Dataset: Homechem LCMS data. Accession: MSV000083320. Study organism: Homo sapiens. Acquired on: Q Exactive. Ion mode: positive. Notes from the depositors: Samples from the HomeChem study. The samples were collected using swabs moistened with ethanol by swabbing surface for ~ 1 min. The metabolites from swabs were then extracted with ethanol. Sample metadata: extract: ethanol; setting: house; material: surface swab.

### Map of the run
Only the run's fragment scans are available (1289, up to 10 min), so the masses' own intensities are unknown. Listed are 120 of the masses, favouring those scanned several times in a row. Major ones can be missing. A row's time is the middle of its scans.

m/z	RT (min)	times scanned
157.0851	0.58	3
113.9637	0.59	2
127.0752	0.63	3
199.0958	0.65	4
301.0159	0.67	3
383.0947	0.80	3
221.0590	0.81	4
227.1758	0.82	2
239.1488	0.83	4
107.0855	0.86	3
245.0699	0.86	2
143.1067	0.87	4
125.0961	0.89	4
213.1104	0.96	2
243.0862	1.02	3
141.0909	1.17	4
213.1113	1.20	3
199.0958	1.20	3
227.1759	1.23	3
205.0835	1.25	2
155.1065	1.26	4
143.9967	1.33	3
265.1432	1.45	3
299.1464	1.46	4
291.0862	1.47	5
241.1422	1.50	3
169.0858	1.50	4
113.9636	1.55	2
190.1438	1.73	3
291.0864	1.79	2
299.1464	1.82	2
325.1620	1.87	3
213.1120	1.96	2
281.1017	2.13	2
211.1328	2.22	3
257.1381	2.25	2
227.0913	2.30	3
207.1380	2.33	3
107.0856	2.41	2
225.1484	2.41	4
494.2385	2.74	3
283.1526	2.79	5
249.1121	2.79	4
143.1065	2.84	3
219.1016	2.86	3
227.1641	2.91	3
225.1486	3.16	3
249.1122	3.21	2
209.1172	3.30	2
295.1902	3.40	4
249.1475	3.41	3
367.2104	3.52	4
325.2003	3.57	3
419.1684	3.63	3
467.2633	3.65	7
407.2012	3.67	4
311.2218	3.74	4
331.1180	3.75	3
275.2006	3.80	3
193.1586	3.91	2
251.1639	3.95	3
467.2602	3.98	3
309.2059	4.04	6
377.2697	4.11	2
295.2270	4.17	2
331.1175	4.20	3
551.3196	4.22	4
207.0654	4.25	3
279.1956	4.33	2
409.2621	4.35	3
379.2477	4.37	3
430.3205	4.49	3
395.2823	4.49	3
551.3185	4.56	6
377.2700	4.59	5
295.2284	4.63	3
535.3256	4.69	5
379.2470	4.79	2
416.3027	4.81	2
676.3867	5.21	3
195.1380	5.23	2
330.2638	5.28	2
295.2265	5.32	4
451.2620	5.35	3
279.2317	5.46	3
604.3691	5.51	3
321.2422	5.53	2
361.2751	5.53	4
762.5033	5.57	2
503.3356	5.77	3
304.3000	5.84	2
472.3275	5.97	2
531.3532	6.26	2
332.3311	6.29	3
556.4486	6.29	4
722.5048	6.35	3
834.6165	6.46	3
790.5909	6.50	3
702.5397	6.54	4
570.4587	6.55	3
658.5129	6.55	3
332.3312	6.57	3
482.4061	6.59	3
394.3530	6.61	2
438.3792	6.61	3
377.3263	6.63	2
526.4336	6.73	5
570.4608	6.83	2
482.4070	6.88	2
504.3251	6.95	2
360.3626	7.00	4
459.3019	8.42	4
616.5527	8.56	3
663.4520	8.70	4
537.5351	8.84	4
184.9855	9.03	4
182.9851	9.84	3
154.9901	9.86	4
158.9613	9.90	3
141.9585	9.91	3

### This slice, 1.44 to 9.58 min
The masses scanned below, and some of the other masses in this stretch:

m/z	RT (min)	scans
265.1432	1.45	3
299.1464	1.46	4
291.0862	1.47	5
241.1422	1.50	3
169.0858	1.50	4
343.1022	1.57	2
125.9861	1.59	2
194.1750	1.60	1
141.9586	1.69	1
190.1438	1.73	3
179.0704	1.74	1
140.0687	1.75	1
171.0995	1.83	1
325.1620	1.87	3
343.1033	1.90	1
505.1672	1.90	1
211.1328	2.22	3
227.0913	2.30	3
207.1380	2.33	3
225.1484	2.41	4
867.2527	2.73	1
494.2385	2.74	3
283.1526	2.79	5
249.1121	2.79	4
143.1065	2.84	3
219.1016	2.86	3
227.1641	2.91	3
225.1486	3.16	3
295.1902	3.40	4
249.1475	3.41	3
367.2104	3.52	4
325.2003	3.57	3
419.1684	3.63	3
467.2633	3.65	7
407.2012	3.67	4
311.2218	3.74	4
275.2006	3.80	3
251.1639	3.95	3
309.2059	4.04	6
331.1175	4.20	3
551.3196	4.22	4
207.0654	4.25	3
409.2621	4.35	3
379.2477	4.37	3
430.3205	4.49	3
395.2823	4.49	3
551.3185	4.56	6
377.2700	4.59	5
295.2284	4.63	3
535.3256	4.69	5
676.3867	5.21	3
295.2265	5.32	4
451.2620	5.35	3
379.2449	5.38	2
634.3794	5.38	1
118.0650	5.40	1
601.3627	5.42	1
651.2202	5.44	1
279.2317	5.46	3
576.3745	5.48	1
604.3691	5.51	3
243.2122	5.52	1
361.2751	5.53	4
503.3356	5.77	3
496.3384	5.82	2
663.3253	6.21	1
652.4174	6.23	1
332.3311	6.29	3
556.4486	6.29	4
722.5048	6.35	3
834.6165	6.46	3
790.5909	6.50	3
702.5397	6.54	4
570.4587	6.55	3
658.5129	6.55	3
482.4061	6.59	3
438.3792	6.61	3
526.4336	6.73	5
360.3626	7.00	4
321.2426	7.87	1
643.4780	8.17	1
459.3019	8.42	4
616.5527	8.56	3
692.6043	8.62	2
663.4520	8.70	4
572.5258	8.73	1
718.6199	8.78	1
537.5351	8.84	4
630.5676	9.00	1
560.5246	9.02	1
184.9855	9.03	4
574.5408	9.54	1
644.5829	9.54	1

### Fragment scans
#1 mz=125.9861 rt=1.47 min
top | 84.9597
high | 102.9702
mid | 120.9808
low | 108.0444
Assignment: Reads as calcium adduct ion (CaC3H4NO2+).

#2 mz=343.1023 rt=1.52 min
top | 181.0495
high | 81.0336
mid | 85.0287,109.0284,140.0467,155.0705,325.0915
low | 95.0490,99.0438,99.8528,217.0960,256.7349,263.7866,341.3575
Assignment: Tentatively COc1cc(C(=O)OCC2OC(O)C(O)C(O)C2O)cc(OC)c1O or a related isomer (C15H20O10, [M+H-H2O]+). Class: Tannins.
Annotated peaks:
- 325.0915 = C15H17O8+ (H2O lost)
- 181.0495 = C9H9O4+
- 155.0705 = C8H11O3+
- 140.0467 = C7H8O3+•
- 109.0284 = C6H5O2+
- 85.0287 = C4H5O2+
- 81.0336 = C5H5O+

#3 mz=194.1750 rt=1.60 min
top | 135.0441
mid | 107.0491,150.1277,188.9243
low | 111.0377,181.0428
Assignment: Unassigned.

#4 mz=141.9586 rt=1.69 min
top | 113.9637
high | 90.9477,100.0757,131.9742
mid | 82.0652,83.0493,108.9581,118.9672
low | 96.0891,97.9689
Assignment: Reads as inorganic or metal-containing ion.

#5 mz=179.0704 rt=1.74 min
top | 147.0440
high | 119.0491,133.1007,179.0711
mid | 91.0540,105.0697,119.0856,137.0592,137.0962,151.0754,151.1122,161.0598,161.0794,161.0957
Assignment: Tentatively Methyl 4-hydroxycinnamate, COC(=O)C=Cc1ccc(O)cc1 or a related isomer (C10H10O3, [M+H]+).
Annotated peaks:
- 179.0711 = C10H11O3+ precursor
- 161.0598 = C10H9O2+ (H2O lost)
- 151.0754 = C9H11O2+ (CO lost)
- 147.0440 = C9H7O2+ (CH4O lost)
- 137.0592 = C8H9O2+ (C2H2O lost)
- 119.0491 = C8H7O+ (C2H4O2 lost)
- 105.0697 = C8H9+ (C2H2O3 lost)
- 91.0540 = C7H7+ (C3H4O3 lost)
Candidates for C10H10O3 [M+H]+, with the chance of each:
- 34% Methyl 4-hydroxycinnamate, COC(=O)C=Cc1ccc(O)cc1
- 7% Coniferyl aldehyde, COc1cc(C=CC=O)ccc1O
- 59% other

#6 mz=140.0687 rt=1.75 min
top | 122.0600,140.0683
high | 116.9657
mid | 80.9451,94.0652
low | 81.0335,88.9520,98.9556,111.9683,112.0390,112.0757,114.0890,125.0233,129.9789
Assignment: Reads as inorganic or metal-containing ion. A better scan would help confirm this.

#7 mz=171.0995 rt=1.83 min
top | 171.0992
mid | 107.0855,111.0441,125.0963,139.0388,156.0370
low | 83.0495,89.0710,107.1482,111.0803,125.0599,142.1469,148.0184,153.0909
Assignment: Small ions: 125.0599 C7H9O2+, 111.0803 C7H11O+, 111.0441 C6H7O2+, 107.0855 C8H11+.

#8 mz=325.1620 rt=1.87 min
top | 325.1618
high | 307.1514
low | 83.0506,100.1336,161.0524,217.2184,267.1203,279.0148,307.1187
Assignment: Ion formula C15H26NaO6+; adduct and structure open. A better scan would help confirm this.
Annotated peaks:
- 325.1618 = C15H26NaO6+ precursor
- 307.1514 = C15H24NaO5+ (H2O lost)
- 267.1203 = C12H20NaO5+ (C3H6O lost)
Candidates for C15H26O6 [M+Na]+, with the chance of each:
- 22% CC(=O)CC1OCC(CC2OC2C(C)C(C)O)C(O)C1O
- 78% other

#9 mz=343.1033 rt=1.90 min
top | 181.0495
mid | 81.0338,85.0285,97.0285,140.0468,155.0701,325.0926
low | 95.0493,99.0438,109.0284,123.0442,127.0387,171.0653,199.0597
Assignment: Tentatively COc1cc(C(=O)OCC2OC(O)C(O)C(O)C2O)cc(OC)c1O or a related isomer (C15H20O10, [M+H-H2O]+). Class: Tannins.
Annotated peaks:
- 325.0926 = C15H17O8+ (H2O lost)
- 181.0495 = C9H9O4+
- 155.0701 = C8H11O3+
- 140.0468 = C7H8O3+•
- 97.0285 = C5H5O2+
- 85.0285 = C4H5O2+
- 81.0338 = C5H5O+

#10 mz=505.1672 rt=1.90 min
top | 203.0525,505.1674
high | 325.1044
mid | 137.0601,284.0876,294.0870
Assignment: Tentatively Hovetrichoside A, COc1cc(C(CO)C(OC2OC(CO)C(O)C(O)C2O)c2ccc(O)c(OC)c2)ccc1O or a related isomer (C23H30O11, [M+Na]+). Class: Stilbenes.
Annotated peaks:
- 505.1674 = C23H30NaO11+ precursor
- 325.1044 = C17H18NaO5+
- 203.0525 = C6H12NaO6+
- 137.0601 = C8H9O2+

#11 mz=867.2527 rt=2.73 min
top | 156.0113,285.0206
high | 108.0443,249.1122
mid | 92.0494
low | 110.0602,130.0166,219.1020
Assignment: Small ions: 108.0443 C6H6NO+, 92.0494 C6H6N+.

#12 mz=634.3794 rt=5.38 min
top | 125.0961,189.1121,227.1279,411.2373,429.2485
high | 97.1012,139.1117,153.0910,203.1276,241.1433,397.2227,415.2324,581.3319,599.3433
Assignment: Ion formula probably C31H56NO12+.
Annotated peaks:
- 599.3433 = C31H51O11+ (H2O + NH3 lost)
- 581.3319 = C31H49O10+ (2 H2O + NH3 lost)
- 429.2485 = C22H37O8+
- 415.2324 = C21H35O8+
- 411.2373 = C22H35O7+
- 397.2227 = C21H33O7+
- 241.1433 = C13H21O4+
- 227.1279 = C12H19O4+
- 203.1276 = C10H19O4+
- 189.1121 = C9H17O4+
- 153.0910 = C9H13O2+
- 139.1117 = C9H15O+
- 125.0961 = C8H13O+
- 97.1012 = C7H13+

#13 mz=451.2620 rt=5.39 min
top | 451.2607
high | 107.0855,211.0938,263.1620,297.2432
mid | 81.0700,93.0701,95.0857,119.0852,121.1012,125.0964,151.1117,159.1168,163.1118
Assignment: Small ions: 163.1118 C11H15O+, 159.1168 C12H15+, 151.1117 C10H15O+, 125.0964 C8H13O+, 121.1012 C9H13+, 119.0852 C9H11+, 107.0855 C8H11+, 95.0857 C7H11+, 93.0701 C7H9+, 81.0700 C6H9+.

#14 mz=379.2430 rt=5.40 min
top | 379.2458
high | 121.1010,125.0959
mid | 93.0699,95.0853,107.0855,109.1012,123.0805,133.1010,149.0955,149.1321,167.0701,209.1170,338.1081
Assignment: Small ions: 149.1321 C11H17+, 133.1010 C10H13+, 125.0959 C8H13O+, 123.0805 C8H11O+, 121.1010 C9H13+, 109.1012 C8H13+, 107.0855 C8H11+, 95.0853 C7H11+, 93.0699 C7H9+. Tentative formulas, best first: C17H35N2O7+ 0.24.

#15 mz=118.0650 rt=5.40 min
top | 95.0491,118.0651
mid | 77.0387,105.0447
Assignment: Ion formula probably C8H8N+.

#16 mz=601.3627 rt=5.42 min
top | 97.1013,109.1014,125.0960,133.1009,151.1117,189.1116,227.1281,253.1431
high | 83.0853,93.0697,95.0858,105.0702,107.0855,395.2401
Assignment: Small ions: 151.1117 C10H15O+, 133.1009 C10H13+, 125.0960 C8H13O+, 109.1014 C8H13+, 107.0855 C8H11+, 105.0702 C8H9+, 97.1013 C7H13+, 95.0858 C7H11+, 93.0697 C7H9+, 83.0853 C6H11+.

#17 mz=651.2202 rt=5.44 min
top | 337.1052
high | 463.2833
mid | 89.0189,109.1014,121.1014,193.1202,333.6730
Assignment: Ion formula probably C36H36NaO10+.
Annotated peaks:
- 337.1052 = C18H18NaO5+
- 193.1202 = C10H18NaO2+
- 121.1014 = C9H13+
- 109.1014 = C8H13+

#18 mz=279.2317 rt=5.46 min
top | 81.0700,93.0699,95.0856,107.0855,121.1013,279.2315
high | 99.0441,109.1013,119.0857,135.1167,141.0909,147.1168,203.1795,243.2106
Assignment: Probably FA 18:3, C18H30O2, as [M+H]+.
Annotated peaks:
- 279.2315 = C18H31O2+ precursor
- 243.2106 = C18H27+ (2 H2O lost)
- 203.1795 = C15H23+ (C3H8O2 lost)
- 147.1168 = C11H15+
- 141.0909 = C8H13O2+
- 135.1167 = C10H15+
- 121.1013 = C9H13+
- 119.0857 = C9H11+
- 109.1013 = C8H13+
- 107.0855 = C8H11+
- 99.0441 = C5H7O2+
- 95.0856 = C7H11+
- 93.0699 = C7H9+
- 81.0700 = C6H9+

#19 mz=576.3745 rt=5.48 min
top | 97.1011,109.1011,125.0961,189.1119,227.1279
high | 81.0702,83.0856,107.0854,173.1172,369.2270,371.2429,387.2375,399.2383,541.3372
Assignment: Ion formula probably C29H54NO10+.
Annotated peaks:
- 541.3372 = C29H49O9+ (H2O + NH3 lost)
- 399.2383 = C21H35O7+
- 387.2375 = C20H35O7+
- 371.2429 = C20H35O6+
- 369.2270 = C20H33O6+
- 227.1279 = C12H19O4+
- 189.1119 = C9H17O4+
- 173.1172 = C9H17O3+
- 125.0961 = C8H13O+
- 109.1011 = C8H13+
- 107.0854 = C8H11+
- 97.1011 = C7H13+
- 83.0856 = C6H11+
- 81.0702 = C6H9+

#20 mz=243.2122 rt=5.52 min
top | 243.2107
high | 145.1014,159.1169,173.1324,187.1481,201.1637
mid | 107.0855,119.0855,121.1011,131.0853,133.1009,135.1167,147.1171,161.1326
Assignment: Small ions: 173.1324 C13H17+, 161.1326 C12H17+, 159.1169 C12H15+, 147.1171 C11H15+, 145.1014 C11H13+, 135.1167 C10H15+, 133.1009 C10H13+, 131.0853 C10H11+, 121.1011 C9H13+, 119.0855 C9H11+, 107.0855 C8H11+.

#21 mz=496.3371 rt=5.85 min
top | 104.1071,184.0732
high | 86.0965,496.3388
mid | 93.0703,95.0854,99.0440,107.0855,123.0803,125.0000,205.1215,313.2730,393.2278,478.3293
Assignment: Ion formula C24H51NO7P+; adduct and structure open. Class: Glycerophospholipids.
Annotated peaks:
- 496.3388 = C24H51NO7P+ precursor
- 478.3293 = C24H49NO6P+ (H2O lost)
- 313.2730 = C19H37O3+
- 205.1215 = C13H17O2+
- 184.0732 = C5H15NO4P+
- 125.0000 = C2H6O4P+
- 123.0803 = C8H11O+
- 107.0855 = C8H11+
- 104.1071 = C5H14NO+
- 99.0440 = C5H7O2+
- 95.0854 = C7H11+
- 93.0703 = C7H9+
- 86.0965 = C5H12N+

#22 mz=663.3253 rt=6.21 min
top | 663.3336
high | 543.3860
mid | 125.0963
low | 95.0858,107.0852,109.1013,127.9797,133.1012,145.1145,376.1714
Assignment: Small ions: 133.1012 C10H13+, 125.0963 C8H13O+, 109.1013 C8H13+, 107.0852 C8H11+, 95.0858 C7H11+.

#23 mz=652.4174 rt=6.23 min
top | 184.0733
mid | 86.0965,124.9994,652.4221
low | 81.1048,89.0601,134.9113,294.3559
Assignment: Ion formula C32H63NO10P+; adduct and structure open. Class: Glycerophospholipids.
Annotated peaks:
- 652.4221 = C32H63NO10P+ precursor
- 184.0733 = C5H15NO4P+
- 124.9994 = C2H6O4P+
- 86.0965 = C5H12N+

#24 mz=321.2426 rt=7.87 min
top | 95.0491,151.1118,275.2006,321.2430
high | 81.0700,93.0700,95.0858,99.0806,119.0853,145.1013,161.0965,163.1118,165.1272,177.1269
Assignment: Level 3: related to FA 18:3 ethyl ester, with +O -H2 (+13.9793 Da). Formula C20H32O3, [M+H]+. The scaffold is a hypothesis.
Annotated peaks:
- 321.2430 = C20H33O3+ precursor
- 275.2006 = C18H27O2+ (C2H6O lost)
- 177.1269 = C12H17O+
- 165.1272 = C11H17O+
- 163.1118 = C11H15O+
- 161.0965 = C11H13O+
- 151.1118 = C10H15O+
- 145.1013 = C11H13+
- 119.0853 = C9H11+
- 95.0858 = C7H11+
- 95.0491 = C6H7O+
- 93.0700 = C7H9+
- 81.0700 = C6H9+

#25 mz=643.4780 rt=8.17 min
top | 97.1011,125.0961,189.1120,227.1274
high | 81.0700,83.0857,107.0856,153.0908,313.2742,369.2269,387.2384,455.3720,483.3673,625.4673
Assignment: C36H67O9+; most likely C36H66O9 as [M+H]+. No structure assigned.
Annotated peaks:
- 625.4673 = C36H65O8+ (H2O lost)
- 483.3673 = C28H51O6+
- 455.3720 = C27H51O5+
- 387.2384 = C20H35O7+
- 369.2269 = C20H33O6+
- 313.2742 = C19H37O3+
- 227.1274 = C12H19O4+
- 189.1120 = C9H17O4+
- 153.0908 = C9H13O2+
- 125.0961 = C8H13O+
- 107.0856 = C8H11+
- 97.1011 = C7H13+
- 83.0857 = C6H11+
- 81.0700 = C6H9+

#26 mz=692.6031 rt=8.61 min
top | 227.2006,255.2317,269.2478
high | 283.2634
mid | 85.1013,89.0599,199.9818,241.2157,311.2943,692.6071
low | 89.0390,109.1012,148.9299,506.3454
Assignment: Precursor ion composition C39H82NO8+; no structure assigned.
Annotated peaks:
- 692.6071 = C39H82NO8+ precursor
- 311.2943 = C20H39O2+
- 283.2634 = C18H35O2+
- 269.2478 = C17H33O2+
- 255.2317 = C16H31O2+
- 241.2157 = C15H29O2+
- 227.2006 = C14H27O2+
- 85.1013 = C6H13+

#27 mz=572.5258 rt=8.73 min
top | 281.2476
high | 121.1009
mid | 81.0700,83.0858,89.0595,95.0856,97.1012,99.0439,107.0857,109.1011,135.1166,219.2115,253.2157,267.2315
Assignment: Tentative formulas, best first: C34H70NO5+ 0.80. The first would be C34H66O5 as [M+NH4]+. If C34H70NO5+: assigned product ions: 281.2476 C18H33O2+, 267.2315 C17H31O2+, 253.2157 C16H29O2+, 219.2115 C16H27+, 135.1166 C10H15+, 121.1009 C9H13+, 109.1011 C8H13+, 107.0857 C8H11+, 99.0439 C5H7O2+, 97.1012 C7H13+, 95.0856 C7H11+, 83.0858 C6H11+, 81.0700 C6H9+.

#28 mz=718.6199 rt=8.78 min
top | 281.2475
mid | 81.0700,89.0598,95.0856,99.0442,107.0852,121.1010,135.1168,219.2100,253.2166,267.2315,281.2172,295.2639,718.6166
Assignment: Tentative formulas, best first: C41H84NO8+ 0.89. If C41H84NO8+: fragment formulas: 295.2639 C19H35O2+, 281.2475 C18H33O2+, 267.2315 C17H31O2+, 253.2166 C16H29O2+, 219.2100 C16H27+, 135.1168 C10H15+, 121.1010 C9H13+, 107.0852 C8H11+, 99.0442 C5H7O2+, 95.0856 C7H11+, 81.0700 C6H9+.

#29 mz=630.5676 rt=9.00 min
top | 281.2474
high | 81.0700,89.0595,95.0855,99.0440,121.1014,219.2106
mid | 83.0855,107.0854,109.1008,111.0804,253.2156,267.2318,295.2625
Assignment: Tentative formulas, best first: C37H76NO6+ 0.84. The first would be C37H72O6 as [M+NH4]+. If C37H76NO6+: assigned product ions: 295.2625 C19H35O2+, 281.2474 C18H33O2+, 267.2318 C17H31O2+, 253.2156 C16H29O2+, 219.2106 C16H27+, 121.1014 C9H13+, 111.0804 C7H11O+, 109.1008 C8H13+, 107.0854 C8H11+, 99.0440 C5H7O2+, 95.0855 C7H11+, 83.0855 C6H11+, 81.0700 C6H9+.

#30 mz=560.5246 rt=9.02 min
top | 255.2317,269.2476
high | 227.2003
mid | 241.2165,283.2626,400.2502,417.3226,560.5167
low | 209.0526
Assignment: C33H70NO5+; most likely C33H66O5 as [M+NH4]+. No structure assigned. Class: Fatty Acyls.
Annotated peaks:
- 283.2626 = C18H35O2+
- 269.2476 = C17H33O2+
- 255.2317 = C16H31O2+
- 241.2165 = C15H29O2+
- 227.2003 = C14H27O2+

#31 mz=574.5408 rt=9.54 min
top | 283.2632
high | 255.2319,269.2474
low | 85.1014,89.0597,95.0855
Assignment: C34H72NO5+; most likely C34H68O5 as [M+NH4]+. No structure assigned. Class: Fatty Acyls.
Annotated peaks:
- 283.2632 = C18H35O2+
- 269.2474 = C17H33O2+
- 255.2319 = C16H31O2+
Candidates for C34H68O5 [M+NH4]+, with the chance of each:
- 22% 2-[2-(2-tetradecoxyethoxy)ethoxy]ethyl tetradecanoate, CCCCCCCCCCCCCCOCCOCCOCCOC(=O)CCCCCCCCCCCCC
- 13% 2-[2-(2-dodecoxyethoxy)ethoxy]ethyl hexadecanoate, CCCCCCCCCCCCCCCC(=O)OCCOCCOCCOCCCCCCCCCCCC
- 9% CCCCCCCCCCCCCCCCCCCCCCCCCCCC(=O)OCCOCCOCCO (in silico)
- 56% other

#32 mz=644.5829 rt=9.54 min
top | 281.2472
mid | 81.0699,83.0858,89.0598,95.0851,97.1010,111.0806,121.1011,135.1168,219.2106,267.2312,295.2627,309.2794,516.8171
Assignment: Tentative formulas, best first: C38H78NO6+ 0.87. The first would be C38H74O6 as [M+NH4]+. If C38H78NO6+: fragments: 309.2794 C20H37O2+, 295.2627 C19H35O2+, 281.2472 C18H33O2+, 267.2312 C17H31O2+, 219.2106 C16H27+, 135.1168 C10H15+, 121.1011 C9H13+, 111.0806 C7H11O+, 97.1010 C7H13+, 95.0851 C7H11+, 83.0858 C6H11+, 81.0699 C6H9+.

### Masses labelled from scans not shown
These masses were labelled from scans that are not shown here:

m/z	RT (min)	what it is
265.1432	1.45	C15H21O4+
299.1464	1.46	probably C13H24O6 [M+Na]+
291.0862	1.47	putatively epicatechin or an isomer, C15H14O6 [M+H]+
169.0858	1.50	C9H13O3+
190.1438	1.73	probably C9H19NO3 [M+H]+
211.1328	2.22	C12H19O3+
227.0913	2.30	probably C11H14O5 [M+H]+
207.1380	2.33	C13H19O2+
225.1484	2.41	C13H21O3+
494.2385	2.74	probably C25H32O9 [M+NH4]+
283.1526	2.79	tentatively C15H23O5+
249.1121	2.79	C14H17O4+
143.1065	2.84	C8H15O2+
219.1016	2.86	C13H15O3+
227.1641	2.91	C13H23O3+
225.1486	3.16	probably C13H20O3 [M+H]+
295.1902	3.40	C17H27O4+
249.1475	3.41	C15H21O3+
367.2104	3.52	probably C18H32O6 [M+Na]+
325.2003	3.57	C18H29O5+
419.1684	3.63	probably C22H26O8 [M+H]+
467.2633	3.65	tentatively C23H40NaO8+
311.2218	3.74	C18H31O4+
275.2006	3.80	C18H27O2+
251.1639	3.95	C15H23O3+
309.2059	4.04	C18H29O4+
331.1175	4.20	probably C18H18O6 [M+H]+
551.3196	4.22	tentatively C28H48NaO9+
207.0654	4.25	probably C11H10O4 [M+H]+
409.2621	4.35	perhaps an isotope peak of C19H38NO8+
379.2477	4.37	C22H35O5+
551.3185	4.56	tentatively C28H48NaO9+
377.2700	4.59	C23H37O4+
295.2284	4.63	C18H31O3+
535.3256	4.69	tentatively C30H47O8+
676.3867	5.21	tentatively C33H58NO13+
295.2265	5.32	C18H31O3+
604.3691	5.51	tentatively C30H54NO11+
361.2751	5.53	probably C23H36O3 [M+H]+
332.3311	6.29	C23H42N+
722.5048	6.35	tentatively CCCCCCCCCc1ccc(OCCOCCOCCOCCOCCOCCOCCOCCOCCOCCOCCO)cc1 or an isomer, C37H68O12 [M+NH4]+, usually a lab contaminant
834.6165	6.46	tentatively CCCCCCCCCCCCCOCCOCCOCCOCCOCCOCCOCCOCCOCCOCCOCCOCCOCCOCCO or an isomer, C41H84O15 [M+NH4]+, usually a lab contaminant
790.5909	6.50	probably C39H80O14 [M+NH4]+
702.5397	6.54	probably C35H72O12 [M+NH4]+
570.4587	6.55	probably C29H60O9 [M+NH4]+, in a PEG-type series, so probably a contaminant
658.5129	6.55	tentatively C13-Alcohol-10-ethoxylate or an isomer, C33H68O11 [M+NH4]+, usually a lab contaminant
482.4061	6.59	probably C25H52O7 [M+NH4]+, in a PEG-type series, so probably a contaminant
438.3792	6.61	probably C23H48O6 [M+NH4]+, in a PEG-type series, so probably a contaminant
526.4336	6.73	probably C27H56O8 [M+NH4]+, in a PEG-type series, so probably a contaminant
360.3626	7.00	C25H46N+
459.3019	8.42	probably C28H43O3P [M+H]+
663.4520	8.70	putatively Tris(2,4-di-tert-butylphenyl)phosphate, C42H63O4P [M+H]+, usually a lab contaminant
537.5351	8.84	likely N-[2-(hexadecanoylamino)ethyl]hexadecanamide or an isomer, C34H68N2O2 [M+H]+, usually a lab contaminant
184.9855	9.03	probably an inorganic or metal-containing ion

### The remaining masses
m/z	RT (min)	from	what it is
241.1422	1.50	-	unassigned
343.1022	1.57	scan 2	tentatively COc1cc(C(=O)OCC2OC(O)C(O)C(O)C2O)cc(OC)c1O or an isomer, C15H20O10 [M+H-H2O]+
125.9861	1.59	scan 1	probably a calcium adduct ion
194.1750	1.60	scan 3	unassigned
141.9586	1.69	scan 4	probably an inorganic or metal-containing ion
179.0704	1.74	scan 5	tentatively Methyl 4-hydroxycinnamate or an isomer, C10H10O3 [M+H]+
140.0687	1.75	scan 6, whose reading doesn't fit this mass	unassigned
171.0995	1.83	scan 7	unassigned
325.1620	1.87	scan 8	probably C15H26NaO6+
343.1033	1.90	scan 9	tentatively COc1cc(C(=O)OCC2OC(O)C(O)C(O)C2O)cc(OC)c1O or an isomer, C15H20O10 [M+H-H2O]+
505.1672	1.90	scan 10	tentatively Hovetrichoside A or an isomer, C23H30O11 [M+Na]+
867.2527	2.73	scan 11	unassigned
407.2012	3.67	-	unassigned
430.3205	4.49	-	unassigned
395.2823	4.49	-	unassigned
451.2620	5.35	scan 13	unassigned
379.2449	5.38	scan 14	unassigned
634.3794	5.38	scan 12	tentatively C31H56NO12+
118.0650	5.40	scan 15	tentatively C8H8N+
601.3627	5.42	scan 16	unassigned
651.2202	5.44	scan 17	tentatively C36H36NaO10+
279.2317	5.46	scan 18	likely FA 18:3, C18H30O2 [M+H]+
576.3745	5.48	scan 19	tentatively C29H54NO10+
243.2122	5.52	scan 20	unassigned
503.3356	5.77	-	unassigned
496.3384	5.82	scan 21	C24H51NO7P+
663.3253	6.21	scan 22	unassigned
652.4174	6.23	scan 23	C32H63NO10P+
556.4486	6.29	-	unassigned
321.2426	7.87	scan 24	probably C20H32O3 [M+H]+
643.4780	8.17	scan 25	probably C36H66O9 [M+H]+
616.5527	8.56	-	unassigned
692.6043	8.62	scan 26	C39H82NO8+
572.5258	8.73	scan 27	unassigned
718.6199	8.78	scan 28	unassigned
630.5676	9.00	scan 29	unassigned
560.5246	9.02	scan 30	probably C33H66O5 [M+NH4]+
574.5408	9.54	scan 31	probably C34H68O5 [M+NH4]+
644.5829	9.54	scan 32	unassigned